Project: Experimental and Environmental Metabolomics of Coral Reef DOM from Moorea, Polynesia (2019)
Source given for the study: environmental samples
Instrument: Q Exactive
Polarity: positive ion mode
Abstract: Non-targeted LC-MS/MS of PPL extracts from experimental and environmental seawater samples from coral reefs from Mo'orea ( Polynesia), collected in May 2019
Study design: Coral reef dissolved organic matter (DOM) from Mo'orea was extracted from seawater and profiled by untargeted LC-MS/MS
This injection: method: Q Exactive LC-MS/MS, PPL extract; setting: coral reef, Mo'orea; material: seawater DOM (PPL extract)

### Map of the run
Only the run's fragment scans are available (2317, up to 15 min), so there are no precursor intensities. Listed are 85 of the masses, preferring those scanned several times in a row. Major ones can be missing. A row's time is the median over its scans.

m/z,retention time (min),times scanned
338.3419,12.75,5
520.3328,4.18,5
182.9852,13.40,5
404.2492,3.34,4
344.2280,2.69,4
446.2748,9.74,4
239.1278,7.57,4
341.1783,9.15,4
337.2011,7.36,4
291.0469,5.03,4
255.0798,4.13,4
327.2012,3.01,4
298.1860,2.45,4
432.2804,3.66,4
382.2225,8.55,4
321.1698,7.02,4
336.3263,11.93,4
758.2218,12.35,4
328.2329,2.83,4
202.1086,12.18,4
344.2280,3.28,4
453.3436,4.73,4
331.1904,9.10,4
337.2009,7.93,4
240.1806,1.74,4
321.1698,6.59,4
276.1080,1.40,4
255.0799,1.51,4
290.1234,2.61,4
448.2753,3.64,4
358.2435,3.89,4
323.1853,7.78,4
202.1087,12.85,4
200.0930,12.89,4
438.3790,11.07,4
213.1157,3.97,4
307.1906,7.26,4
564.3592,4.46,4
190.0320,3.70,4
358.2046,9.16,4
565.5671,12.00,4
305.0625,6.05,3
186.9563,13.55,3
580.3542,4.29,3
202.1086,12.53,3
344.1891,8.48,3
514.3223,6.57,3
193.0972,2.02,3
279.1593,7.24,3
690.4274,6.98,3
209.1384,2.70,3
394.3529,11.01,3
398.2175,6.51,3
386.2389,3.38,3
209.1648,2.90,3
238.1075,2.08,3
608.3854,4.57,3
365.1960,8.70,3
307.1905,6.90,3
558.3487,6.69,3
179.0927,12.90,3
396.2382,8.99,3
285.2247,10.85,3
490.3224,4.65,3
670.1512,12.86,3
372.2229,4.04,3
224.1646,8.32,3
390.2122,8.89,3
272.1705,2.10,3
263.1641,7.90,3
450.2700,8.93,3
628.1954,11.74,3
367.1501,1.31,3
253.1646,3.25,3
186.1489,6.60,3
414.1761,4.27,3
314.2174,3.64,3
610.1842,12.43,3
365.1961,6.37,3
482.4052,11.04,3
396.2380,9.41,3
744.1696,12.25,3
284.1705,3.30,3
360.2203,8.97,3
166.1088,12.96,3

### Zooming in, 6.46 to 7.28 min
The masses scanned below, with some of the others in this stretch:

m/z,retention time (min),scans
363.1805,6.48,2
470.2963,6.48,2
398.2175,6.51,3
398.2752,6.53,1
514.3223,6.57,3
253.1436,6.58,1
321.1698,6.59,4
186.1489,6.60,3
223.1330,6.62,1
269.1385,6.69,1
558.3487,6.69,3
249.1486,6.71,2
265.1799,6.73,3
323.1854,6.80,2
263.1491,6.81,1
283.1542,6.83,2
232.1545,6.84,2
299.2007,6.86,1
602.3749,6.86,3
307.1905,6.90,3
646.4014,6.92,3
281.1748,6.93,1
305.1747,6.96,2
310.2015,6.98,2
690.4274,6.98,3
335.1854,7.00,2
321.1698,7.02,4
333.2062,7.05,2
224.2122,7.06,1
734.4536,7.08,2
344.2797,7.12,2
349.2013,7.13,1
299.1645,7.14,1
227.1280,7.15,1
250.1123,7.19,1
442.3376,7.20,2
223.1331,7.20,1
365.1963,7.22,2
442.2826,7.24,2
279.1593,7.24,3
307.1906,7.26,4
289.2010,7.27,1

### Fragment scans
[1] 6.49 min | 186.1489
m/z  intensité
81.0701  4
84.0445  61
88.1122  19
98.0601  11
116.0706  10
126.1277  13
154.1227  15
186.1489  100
The ion is C10H20NO2+. (p = 1.00).
Peak assignments:
- 186.1489 = C10H20NO2+ (precursor)
- 154.1227 = C9H16NO+
- 126.1277 = C8H16N+
- 116.0706 = C5H10NO2+
- 98.0601 = C5H8NO+
- 88.1122 = C5H14N+
- 84.0445 = C4H6NO+
- 81.0701 = C6H9+

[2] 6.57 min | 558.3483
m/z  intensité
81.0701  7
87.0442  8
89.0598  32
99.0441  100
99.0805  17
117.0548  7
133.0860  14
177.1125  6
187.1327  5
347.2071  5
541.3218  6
C25H52NO12+; most likely C25H48O12 as [M+NH4]+. No structure assigned. (p = 0.95).
Peak assignments:
- 541.3218 = C25H49O12+
- 187.1327 = C10H19O3+
- 177.1125 = C8H17O4+
- 133.0860 = C6H13O3+
- 117.0548 = C5H9O3+
- 99.0805 = C6H11O+
- 99.0441 = C5H7O2+
- 89.0598 = C4H9O2+
- 87.0442 = C4H7O2+
- 81.0701 = C6H9+

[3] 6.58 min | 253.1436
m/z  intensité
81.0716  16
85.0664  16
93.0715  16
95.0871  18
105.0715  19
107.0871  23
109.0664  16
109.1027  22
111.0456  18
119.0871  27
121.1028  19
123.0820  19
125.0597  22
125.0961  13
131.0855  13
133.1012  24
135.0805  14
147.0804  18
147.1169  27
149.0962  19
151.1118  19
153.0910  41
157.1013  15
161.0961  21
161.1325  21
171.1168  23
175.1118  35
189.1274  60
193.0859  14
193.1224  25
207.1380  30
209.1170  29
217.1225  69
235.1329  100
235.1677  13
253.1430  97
C14H21O4+; most likely C14H20O4 as [M+H]+. No structure assigned. (p = 0.76).
Peak assignments:
- 253.1430 = C14H21O4+ (precursor)
- 235.1329 = C14H19O3+
- 217.1225 = C14H17O2+
- 209.1170 = C12H17O3+
- 207.1380 = C13H19O2+
- 193.1224 = C12H17O2+
- 193.0859 = C11H13O3+
- 189.1274 = C13H17O+
- 175.1118 = C12H15O+
- 171.1168 = C13H15+
- 161.1325 = C12H17+
- 161.0961 = C11H13O+
- 157.1013 = C12H13+
- 153.0910 = C9H13O2+
- 151.1118 = C10H15O+
- 149.0962 = C10H13O+
- 147.1169 = C11H15+
- 147.0804 = C10H11O+
- 135.0805 = C9H11O+
- 133.1012 = C10H13+
- 131.0855 = C10H11+
- 125.0961 = C8H13O+
- 125.0597 = C7H9O2+

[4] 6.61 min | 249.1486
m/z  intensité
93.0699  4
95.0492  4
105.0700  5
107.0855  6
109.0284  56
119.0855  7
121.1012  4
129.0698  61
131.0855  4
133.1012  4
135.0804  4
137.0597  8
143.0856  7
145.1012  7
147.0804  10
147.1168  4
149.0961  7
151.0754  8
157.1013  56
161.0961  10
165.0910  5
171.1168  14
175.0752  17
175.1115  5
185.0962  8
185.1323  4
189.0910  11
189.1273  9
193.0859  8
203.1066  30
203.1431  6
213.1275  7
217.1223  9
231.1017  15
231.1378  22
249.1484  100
The ion is C15H21O3+. (p = 1.00).
Peak assignments:
- 249.1484 = C15H21O3+ (precursor)
- 231.1378 = C15H19O2+
- 217.1223 = C14H17O2+
- 213.1275 = C15H17O+
- 203.1431 = C14H19O+
- 203.1066 = C13H15O2+
- 193.0859 = C11H13O3+
- 189.1273 = C13H17O+
- 189.0910 = C12H13O2+
- 185.1323 = C14H17+
- 185.0962 = C13H13O+
- 175.1115 = C12H15O+
- 175.0752 = C11H11O2+
- 171.1168 = C13H15+
- 165.0910 = C10H13O2+
- 161.0961 = C11H13O+
- 157.1013 = C12H13+
- 151.0754 = C9H11O2+
- 149.0961 = C10H13O+
- 147.1168 = C11H15+
- 147.0804 = C10H11O+
- 145.1012 = C11H13+
- 143.0856 = C11H11+
- 137.0597 = C8H9O2+
- 135.0804 = C9H11O+
- 133.1012 = C10H13+
- 131.0855 = C10H11+
- 129.0698 = C10H9+
- 121.1012 = C9H13+
- 119.0855 = C9H11+
- 109.0284 = C6H5O2+
- 107.0855 = C8H11+
- 105.0700 = C8H9+
- 95.0492 = C6H7O+
- 93.0699 = C7H9+

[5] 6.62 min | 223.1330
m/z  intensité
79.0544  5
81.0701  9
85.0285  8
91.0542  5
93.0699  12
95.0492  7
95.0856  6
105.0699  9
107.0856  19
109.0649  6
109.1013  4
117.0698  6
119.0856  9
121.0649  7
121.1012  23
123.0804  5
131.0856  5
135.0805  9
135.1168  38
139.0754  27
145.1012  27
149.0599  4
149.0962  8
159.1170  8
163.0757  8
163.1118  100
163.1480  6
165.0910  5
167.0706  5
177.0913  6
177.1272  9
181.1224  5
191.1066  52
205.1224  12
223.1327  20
The ion is C13H19O3+. (p = 1.00).
Peak assignments:
- 223.1327 = C13H19O3+ (precursor)
- 205.1224 = C13H17O2+
- 191.1066 = C12H15O2+
- 181.1224 = C11H17O2+
- 177.1272 = C12H17O+
- 177.0913 = C11H13O2+
- 167.0706 = C9H11O3+
- 165.0910 = C10H13O2+
- 163.1118 = C11H15O+
- 163.0757 = C10H11O2+
- 159.1170 = C12H15+
- 149.0962 = C10H13O+
- 149.0599 = C9H9O2+
- 145.1012 = C11H13+
- 139.0754 = C8H11O2+
- 135.1168 = C10H15+
- 135.0805 = C9H11O+
- 131.0856 = C10H11+
- 123.0804 = C8H11O+
- 121.1012 = C9H13+
- 121.0649 = C8H9O+
- 119.0856 = C9H11+
- 117.0698 = C9H9+
- 109.1013 = C8H13+
- 109.0649 = C7H9O+
- 107.0856 = C8H11+
- 105.0699 = C8H9+
- 95.0856 = C7H11+
- 95.0492 = C6H7O+
- 93.0699 = C7H9+
- 91.0542 = C7H7+
- 85.0285 = C4H5O2+
- 81.0701 = C6H9+
- 79.0544 = C6H7+

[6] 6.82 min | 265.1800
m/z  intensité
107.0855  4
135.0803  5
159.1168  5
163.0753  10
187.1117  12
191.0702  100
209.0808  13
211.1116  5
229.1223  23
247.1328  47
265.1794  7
The ion is C16H25O3+. A better scan would help confirm this. Much of the strong signal is not assigned to this ion.

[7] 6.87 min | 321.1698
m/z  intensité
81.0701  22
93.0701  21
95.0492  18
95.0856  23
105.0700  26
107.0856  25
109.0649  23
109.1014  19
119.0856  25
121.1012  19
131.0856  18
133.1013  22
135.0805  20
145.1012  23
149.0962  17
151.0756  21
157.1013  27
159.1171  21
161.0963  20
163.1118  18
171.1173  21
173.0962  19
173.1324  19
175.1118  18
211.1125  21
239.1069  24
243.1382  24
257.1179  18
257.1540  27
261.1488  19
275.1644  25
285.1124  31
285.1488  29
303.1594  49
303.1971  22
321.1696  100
C18H25O5+; most likely C18H24O5 as [M+H]+. No structure assigned. (p = 0.86).
Peak assignments:
- 321.1696 = C18H25O5+ (precursor)
- 303.1594 = C18H23O4+
- 285.1488 = C18H21O3+
- 275.1644 = C17H23O3+
- 261.1488 = C16H21O3+
- 257.1540 = C17H21O2+
- 257.1179 = C16H17O3+
- 243.1382 = C16H19O2+
- 239.1069 = C16H15O2+
- 211.1125 = C15H15O+
- 175.1118 = C12H15O+
- 173.1324 = C13H17+
- 173.0962 = C12H13O+
- 171.1173 = C13H15+
- 163.1118 = C11H15O+
- 161.0963 = C11H13O+
- 159.1171 = C12H15+
- 157.1013 = C12H13+
- 151.0756 = C9H11O2+
- 149.0962 = C10H13O+
- 145.1012 = C11H13+
- 135.0805 = C9H11O+
- 133.1013 = C10H13+
- 131.0856 = C10H11+
- 121.1012 = C9H13+
- 119.0856 = C9H11+
- 109.1014 = C8H13+
- 109.0649 = C7H9O+
- 107.0856 = C8H11+
- 105.0700 = C8H9+
- 95.0856 = C7H11+
- 95.0492 = C6H7O+
- 93.0701 = C7H9+
- 81.0701 = C6H9+

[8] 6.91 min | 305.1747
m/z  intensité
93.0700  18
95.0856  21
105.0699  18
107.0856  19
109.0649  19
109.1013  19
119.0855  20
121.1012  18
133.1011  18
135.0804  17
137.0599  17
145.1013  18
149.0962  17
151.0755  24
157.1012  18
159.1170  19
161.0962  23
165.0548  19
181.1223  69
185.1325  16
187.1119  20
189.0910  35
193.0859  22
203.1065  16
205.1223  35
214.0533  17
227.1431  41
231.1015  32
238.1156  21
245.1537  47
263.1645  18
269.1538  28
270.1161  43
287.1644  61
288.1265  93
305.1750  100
The ion is C18H25O4+. (p = 1.00).
Peak assignments:
- 305.1750 = C18H25O4+ (precursor)
- 287.1644 = C18H23O3+
- 269.1538 = C18H21O2+
- 263.1645 = C16H23O3+
- 245.1537 = C16H21O2+
- 231.1015 = C14H15O3+
- 227.1431 = C16H19O+
- 205.1223 = C13H17O2+
- 203.1065 = C13H15O2+
- 193.0859 = C11H13O3+
- 189.0910 = C12H13O2+
- 187.1119 = C13H15O+
- 185.1325 = C14H17+
- 181.1223 = C11H17O2+
- 165.0548 = C9H9O3+
- 161.0962 = C11H13O+
- 159.1170 = C12H15+
- 157.1012 = C12H13+
- 151.0755 = C9H11O2+
- 149.0962 = C10H13O+
- 145.1013 = C11H13+
- 137.0599 = C8H9O2+
- 135.0804 = C9H11O+
- 133.1011 = C10H13+
- 121.1012 = C9H13+
- 119.0855 = C9H11+
- 109.1013 = C8H13+
- 109.0649 = C7H9O+
- 107.0856 = C8H11+
- 105.0699 = C8H9+
- 95.0856 = C7H11+
- 93.0700 = C7H9+

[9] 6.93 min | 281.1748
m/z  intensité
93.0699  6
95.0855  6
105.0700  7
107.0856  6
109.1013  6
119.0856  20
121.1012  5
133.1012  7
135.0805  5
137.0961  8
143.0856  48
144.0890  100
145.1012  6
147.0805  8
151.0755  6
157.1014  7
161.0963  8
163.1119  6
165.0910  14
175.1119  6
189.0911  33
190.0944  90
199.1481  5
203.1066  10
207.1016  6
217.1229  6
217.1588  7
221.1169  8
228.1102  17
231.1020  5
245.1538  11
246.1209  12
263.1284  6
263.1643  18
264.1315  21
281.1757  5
C16H25O4+; most likely C16H24O4 as [M+H]+. No structure assigned. Much of the strong signal is not assigned to this ion.

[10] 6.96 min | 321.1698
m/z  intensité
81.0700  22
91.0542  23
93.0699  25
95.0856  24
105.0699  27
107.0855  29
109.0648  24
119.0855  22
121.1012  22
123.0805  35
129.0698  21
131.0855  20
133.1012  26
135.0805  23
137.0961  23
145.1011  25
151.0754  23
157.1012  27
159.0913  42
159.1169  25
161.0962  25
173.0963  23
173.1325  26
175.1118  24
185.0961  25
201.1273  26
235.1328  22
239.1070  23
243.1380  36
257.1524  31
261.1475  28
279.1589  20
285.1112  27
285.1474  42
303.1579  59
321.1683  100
The ion is C18H25O5+. (p = 0.99).
Peak assignments:
- 321.1683 = C18H25O5+ (precursor)
- 279.1589 = C16H23O4+
- 243.1380 = C16H19O2+
- 239.1070 = C16H15O2+
- 235.1328 = C14H19O3+
- 201.1273 = C14H17O+
- 185.0961 = C13H13O+
- 175.1118 = C12H15O+
- 173.1325 = C13H17+
- 173.0963 = C12H13O+
- 161.0962 = C11H13O+
- 159.1169 = C12H15+
- 157.1012 = C12H13+
- 151.0754 = C9H11O2+
- 145.1011 = C11H13+
- 137.0961 = C9H13O+
- 135.0805 = C9H11O+
- 133.1012 = C10H13+
- 131.0855 = C10H11+
- 129.0698 = C10H9+
- 123.0805 = C8H11O+
- 121.1012 = C9H13+
- 119.0855 = C9H11+
- 109.0648 = C7H9O+
- 107.0855 = C8H11+
- 105.0699 = C8H9+
- 95.0856 = C7H11+
- 93.0699 = C7H9+
- 91.0542 = C7H7+
- 81.0700 = C6H9+

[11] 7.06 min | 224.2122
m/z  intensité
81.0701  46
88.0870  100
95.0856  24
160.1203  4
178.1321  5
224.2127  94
C13H26N3+; most likely C13H25N3 as [M+H]+. No structure assigned. (p = 0.91).
Peak assignments:
- 224.2127 = C13H26N3+ (precursor)
- 95.0856 = C7H11+
- 88.0870 = C3H10N3+
- 81.0701 = C6H9+

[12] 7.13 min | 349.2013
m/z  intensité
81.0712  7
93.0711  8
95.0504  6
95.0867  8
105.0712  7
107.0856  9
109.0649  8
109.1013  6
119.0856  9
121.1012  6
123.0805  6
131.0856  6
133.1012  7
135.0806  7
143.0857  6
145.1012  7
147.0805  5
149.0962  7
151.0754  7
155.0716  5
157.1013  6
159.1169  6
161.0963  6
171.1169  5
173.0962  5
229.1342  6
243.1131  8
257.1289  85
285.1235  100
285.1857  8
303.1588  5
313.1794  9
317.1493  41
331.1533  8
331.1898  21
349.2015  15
C20H29O5+; most likely C20H28O5 as [M+H]+. No structure assigned. Much of the strong signal is not assigned to this ion.

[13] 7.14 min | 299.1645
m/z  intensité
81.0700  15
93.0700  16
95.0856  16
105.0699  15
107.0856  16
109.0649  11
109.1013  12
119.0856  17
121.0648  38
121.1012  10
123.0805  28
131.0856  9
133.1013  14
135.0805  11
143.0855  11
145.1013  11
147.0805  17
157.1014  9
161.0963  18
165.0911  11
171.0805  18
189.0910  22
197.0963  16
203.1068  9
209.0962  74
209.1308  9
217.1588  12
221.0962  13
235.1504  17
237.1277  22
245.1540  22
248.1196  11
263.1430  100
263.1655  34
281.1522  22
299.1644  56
The ion is C19H23O3+. (p = 1.00).
Peak assignments:
- 299.1644 = C19H23O3+ (precursor)
- 263.1430 = C19H19O+
- 248.1196 = C18H16O+•
- 245.1540 = C16H21O2+
- 237.1277 = C17H17O+
- 221.0962 = C16H13O+
- 217.1588 = C15H21O+
- 209.0962 = C15H13O+
- 203.1068 = C13H15O2+
- 197.0963 = C14H13O+
- 189.0910 = C12H13O2+
- 171.0805 = C12H11O+
- 165.0911 = C10H13O2+
- 161.0963 = C11H13O+
- 157.1014 = C12H13+
- 147.0805 = C10H11O+
- 145.1013 = C11H13+
- 143.0855 = C11H11+
- 135.0805 = C9H11O+
- 133.1013 = C10H13+
- 131.0856 = C10H11+
- 123.0805 = C8H11O+
- 121.1012 = C9H13+
- 121.0648 = C8H9O+
- 119.0856 = C9H11+
- 109.1013 = C8H13+
- 109.0649 = C7H9O+
- 107.0856 = C8H11+
- 105.0699 = C8H9+
- 95.0856 = C7H11+
- 93.0700 = C7H9+
- 81.0700 = C6H9+

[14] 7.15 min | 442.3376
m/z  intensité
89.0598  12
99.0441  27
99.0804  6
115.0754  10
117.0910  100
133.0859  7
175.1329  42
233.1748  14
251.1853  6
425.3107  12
Likely PPG (7), CC(O)COC(C)COC(C)COC(C)COC(C)COC(C)COC(C)CO (C21H44O8, [M+NH4]+). (p = 0.73). Likely class: Organooxygen compounds.
Candidates for C21H44O8 [M+NH4]+, with the chance of each:
- 0.73 PPG (7), CC(O)COC(C)COC(C)COC(C)COC(C)COC(C)COC(C)CO
- 0.04 CC(O)COCC(C)OCC(C)OCC(C)OCC(C)OCC(C)OCC(C)O
- 0.23 not listed
Peak assignments:
- 425.3107 = C21H45O8+
- 251.1853 = C12H27O5+
- 233.1748 = C12H25O4+
- 175.1329 = C9H19O3+
- 133.0859 = C6H13O3+
- 117.0910 = C6H13O2+
- 115.0754 = C6H11O2+
- 99.0804 = C6H11O+
- 99.0441 = C5H7O2+
- 89.0598 = C4H9O2+

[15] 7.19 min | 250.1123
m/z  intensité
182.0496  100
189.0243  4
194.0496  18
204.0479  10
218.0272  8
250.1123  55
Tentatively N-(3-methylbut-2-enyl)-2-methylsulfanyl-7H-purin-6-amine, CSc1nc(NCC=C(C)C)c2[nH]cnc2n1 (C11H15N5S, [M+H]+). (p = 0.60).
Candidates for C11H15N5S [M+H]+, with the chance of each:
- 0.60 N-(3-methylbut-2-enyl)-2-methylsulfanyl-7H-purin-6-amine, CSc1nc(NCC=C(C)C)c2[nH]cnc2n1
- 0.40 not listed
Peak assignments:
- 250.1123 = C11H16N5S+ (precursor)
- 194.0496 = C7H8N5S+
- 182.0496 = C6H8N5S+

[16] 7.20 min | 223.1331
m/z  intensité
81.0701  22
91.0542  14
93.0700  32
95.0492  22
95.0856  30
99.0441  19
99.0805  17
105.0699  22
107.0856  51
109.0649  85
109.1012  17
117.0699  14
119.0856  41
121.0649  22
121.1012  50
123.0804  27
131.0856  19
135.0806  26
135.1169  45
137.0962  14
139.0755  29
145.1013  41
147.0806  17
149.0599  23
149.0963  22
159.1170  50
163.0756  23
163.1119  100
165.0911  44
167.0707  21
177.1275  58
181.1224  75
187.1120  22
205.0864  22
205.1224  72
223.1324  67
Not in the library, but it fragments like Terrecyclic Acid (C=C1C(=O)CC2C3CCC(C(=O)O)C12CC3(C)C) offset by -26.0157 = -C2H2. (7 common, 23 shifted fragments) Ion C13H19O3+, neutral C13H18O3. The formula is firmer than the structure.
Peak assignments:
- 223.1324 = C13H19O3+ (precursor)
- 205.1224 = C13H17O2+
- 187.1120 = C13H15O+
- 181.1224 = C11H17O2+
- 177.1275 = C12H17O+
- 167.0707 = C9H11O3+
- 165.0911 = C10H13O2+
- 163.1119 = C11H15O+
- 159.1170 = C12H15+
- 149.0963 = C10H13O+
- 149.0599 = C9H9O2+
- 147.0806 = C10H11O+
- 145.1013 = C11H13+
- 139.0755 = C8H11O2+
- 135.1169 = C10H15+
- 135.0806 = C9H11O+
- 131.0856 = C10H11+
- 123.0804 = C8H11O+
- 121.1012 = C9H13+
- 121.0649 = C8H9O+
- 119.0856 = C9H11+
- 117.0699 = C9H9+
- 109.1012 = C8H13+
- 109.0649 = C7H9O+
- 107.0856 = C8H11+
- 105.0699 = C8H9+
- 95.0856 = C7H11+
- 93.0700 = C7H9+
- 81.0701 = C6H9+

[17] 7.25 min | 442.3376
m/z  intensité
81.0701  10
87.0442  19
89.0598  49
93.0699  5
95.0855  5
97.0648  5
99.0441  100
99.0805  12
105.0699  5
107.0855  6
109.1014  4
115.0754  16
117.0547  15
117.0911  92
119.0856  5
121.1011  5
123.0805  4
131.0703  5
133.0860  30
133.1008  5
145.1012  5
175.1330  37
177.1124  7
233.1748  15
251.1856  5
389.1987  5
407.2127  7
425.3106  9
Tentatively PPG (7), CC(O)COC(C)COC(C)COC(C)COC(C)COC(C)COC(C)CO or a related isomer (C21H44O8, [M+NH4]+). (p = 0.56).
Peak assignments:
- 425.3106 = C21H45O8+
- 251.1856 = C12H27O5+
- 233.1748 = C12H25O4+
- 177.1124 = C8H17O4+
- 175.1330 = C9H19O3+
- 145.1012 = C11H13+
- 133.1008 = C10H13+
- 133.0860 = C6H13O3+
- 131.0703 = C6H11O3+
- 123.0805 = C8H11O+
- 121.1011 = C9H13+
- 119.0856 = C9H11+
- 117.0911 = C6H13O2+
- 117.0547 = C5H9O3+
- 115.0754 = C6H11O2+
- 109.1014 = C8H13+
- 107.0855 = C8H11+
- 105.0699 = C8H9+
- 99.0805 = C6H11O+
- 99.0441 = C5H7O2+
- 97.0648 = C6H9O+
- 95.0855 = C7H11+
- 93.0699 = C7H9+
- 89.0598 = C4H9O2+
- 87.0442 = C4H7O2+
- 81.0701 = C6H9+

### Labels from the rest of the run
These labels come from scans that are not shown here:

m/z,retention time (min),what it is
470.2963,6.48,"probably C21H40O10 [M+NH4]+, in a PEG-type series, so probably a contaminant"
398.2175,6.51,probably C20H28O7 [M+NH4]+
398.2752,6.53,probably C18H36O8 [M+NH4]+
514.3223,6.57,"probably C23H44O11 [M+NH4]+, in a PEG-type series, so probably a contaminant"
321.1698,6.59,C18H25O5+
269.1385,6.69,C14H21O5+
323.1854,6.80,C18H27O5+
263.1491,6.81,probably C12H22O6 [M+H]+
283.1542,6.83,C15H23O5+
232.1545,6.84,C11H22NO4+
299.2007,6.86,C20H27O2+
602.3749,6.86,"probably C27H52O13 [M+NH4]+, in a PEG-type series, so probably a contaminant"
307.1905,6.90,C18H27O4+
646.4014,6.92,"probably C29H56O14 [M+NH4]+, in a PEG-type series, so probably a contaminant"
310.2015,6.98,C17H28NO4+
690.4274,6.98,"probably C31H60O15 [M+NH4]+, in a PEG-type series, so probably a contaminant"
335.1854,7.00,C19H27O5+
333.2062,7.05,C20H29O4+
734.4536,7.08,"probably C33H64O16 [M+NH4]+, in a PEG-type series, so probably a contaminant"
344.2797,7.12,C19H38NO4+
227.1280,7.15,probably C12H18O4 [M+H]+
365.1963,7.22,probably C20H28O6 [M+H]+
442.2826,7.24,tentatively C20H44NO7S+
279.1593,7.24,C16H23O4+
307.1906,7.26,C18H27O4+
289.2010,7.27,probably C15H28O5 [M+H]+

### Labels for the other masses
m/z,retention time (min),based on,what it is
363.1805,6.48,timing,probably [M+H-H2O]+ of the molecule that gives 398.2175 (C20H28O7)
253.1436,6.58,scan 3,probably C14H20O4 [M+H]+
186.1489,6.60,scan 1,C10H20NO2+
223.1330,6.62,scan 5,C13H19O3+
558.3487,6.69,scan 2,"probably C25H48O12 [M+NH4]+, in a PEG-type series, so probably a contaminant"
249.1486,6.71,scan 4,C15H21O3+
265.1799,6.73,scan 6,probably C16H25O3+ (the spectrum may be mixed)
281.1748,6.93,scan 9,probably C16H24O4 [M+H]+ (the spectrum may be mixed)
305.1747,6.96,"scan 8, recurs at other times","C18H25O4+ (perhaps background, or a peak's tail)"
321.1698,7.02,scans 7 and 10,probably C18H24O5 [M+H]+
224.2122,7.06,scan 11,probably C13H25N3 [M+H]+
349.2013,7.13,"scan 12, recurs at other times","probably C20H28O5 [M+H]+ (the spectrum may be mixed) (perhaps background, or a peak's tail)"
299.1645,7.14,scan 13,C19H23O3+
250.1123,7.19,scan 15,"tentatively N-(3-methylbut-2-enyl)-2-methylsulfanyl-7H-purin-6-amine, C11H15N5S [M+H]+"
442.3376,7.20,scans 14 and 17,"likely PPG (7), C21H44O8 [M+NH4]+, usually a lab contaminant"
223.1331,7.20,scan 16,C13H19O3+

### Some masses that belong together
- At 6.51 min, 2 masses probably come from one molecule, C20H28O7: 398.2175 [M+NH4]+ and 363.1805 [M+H-H2O]+.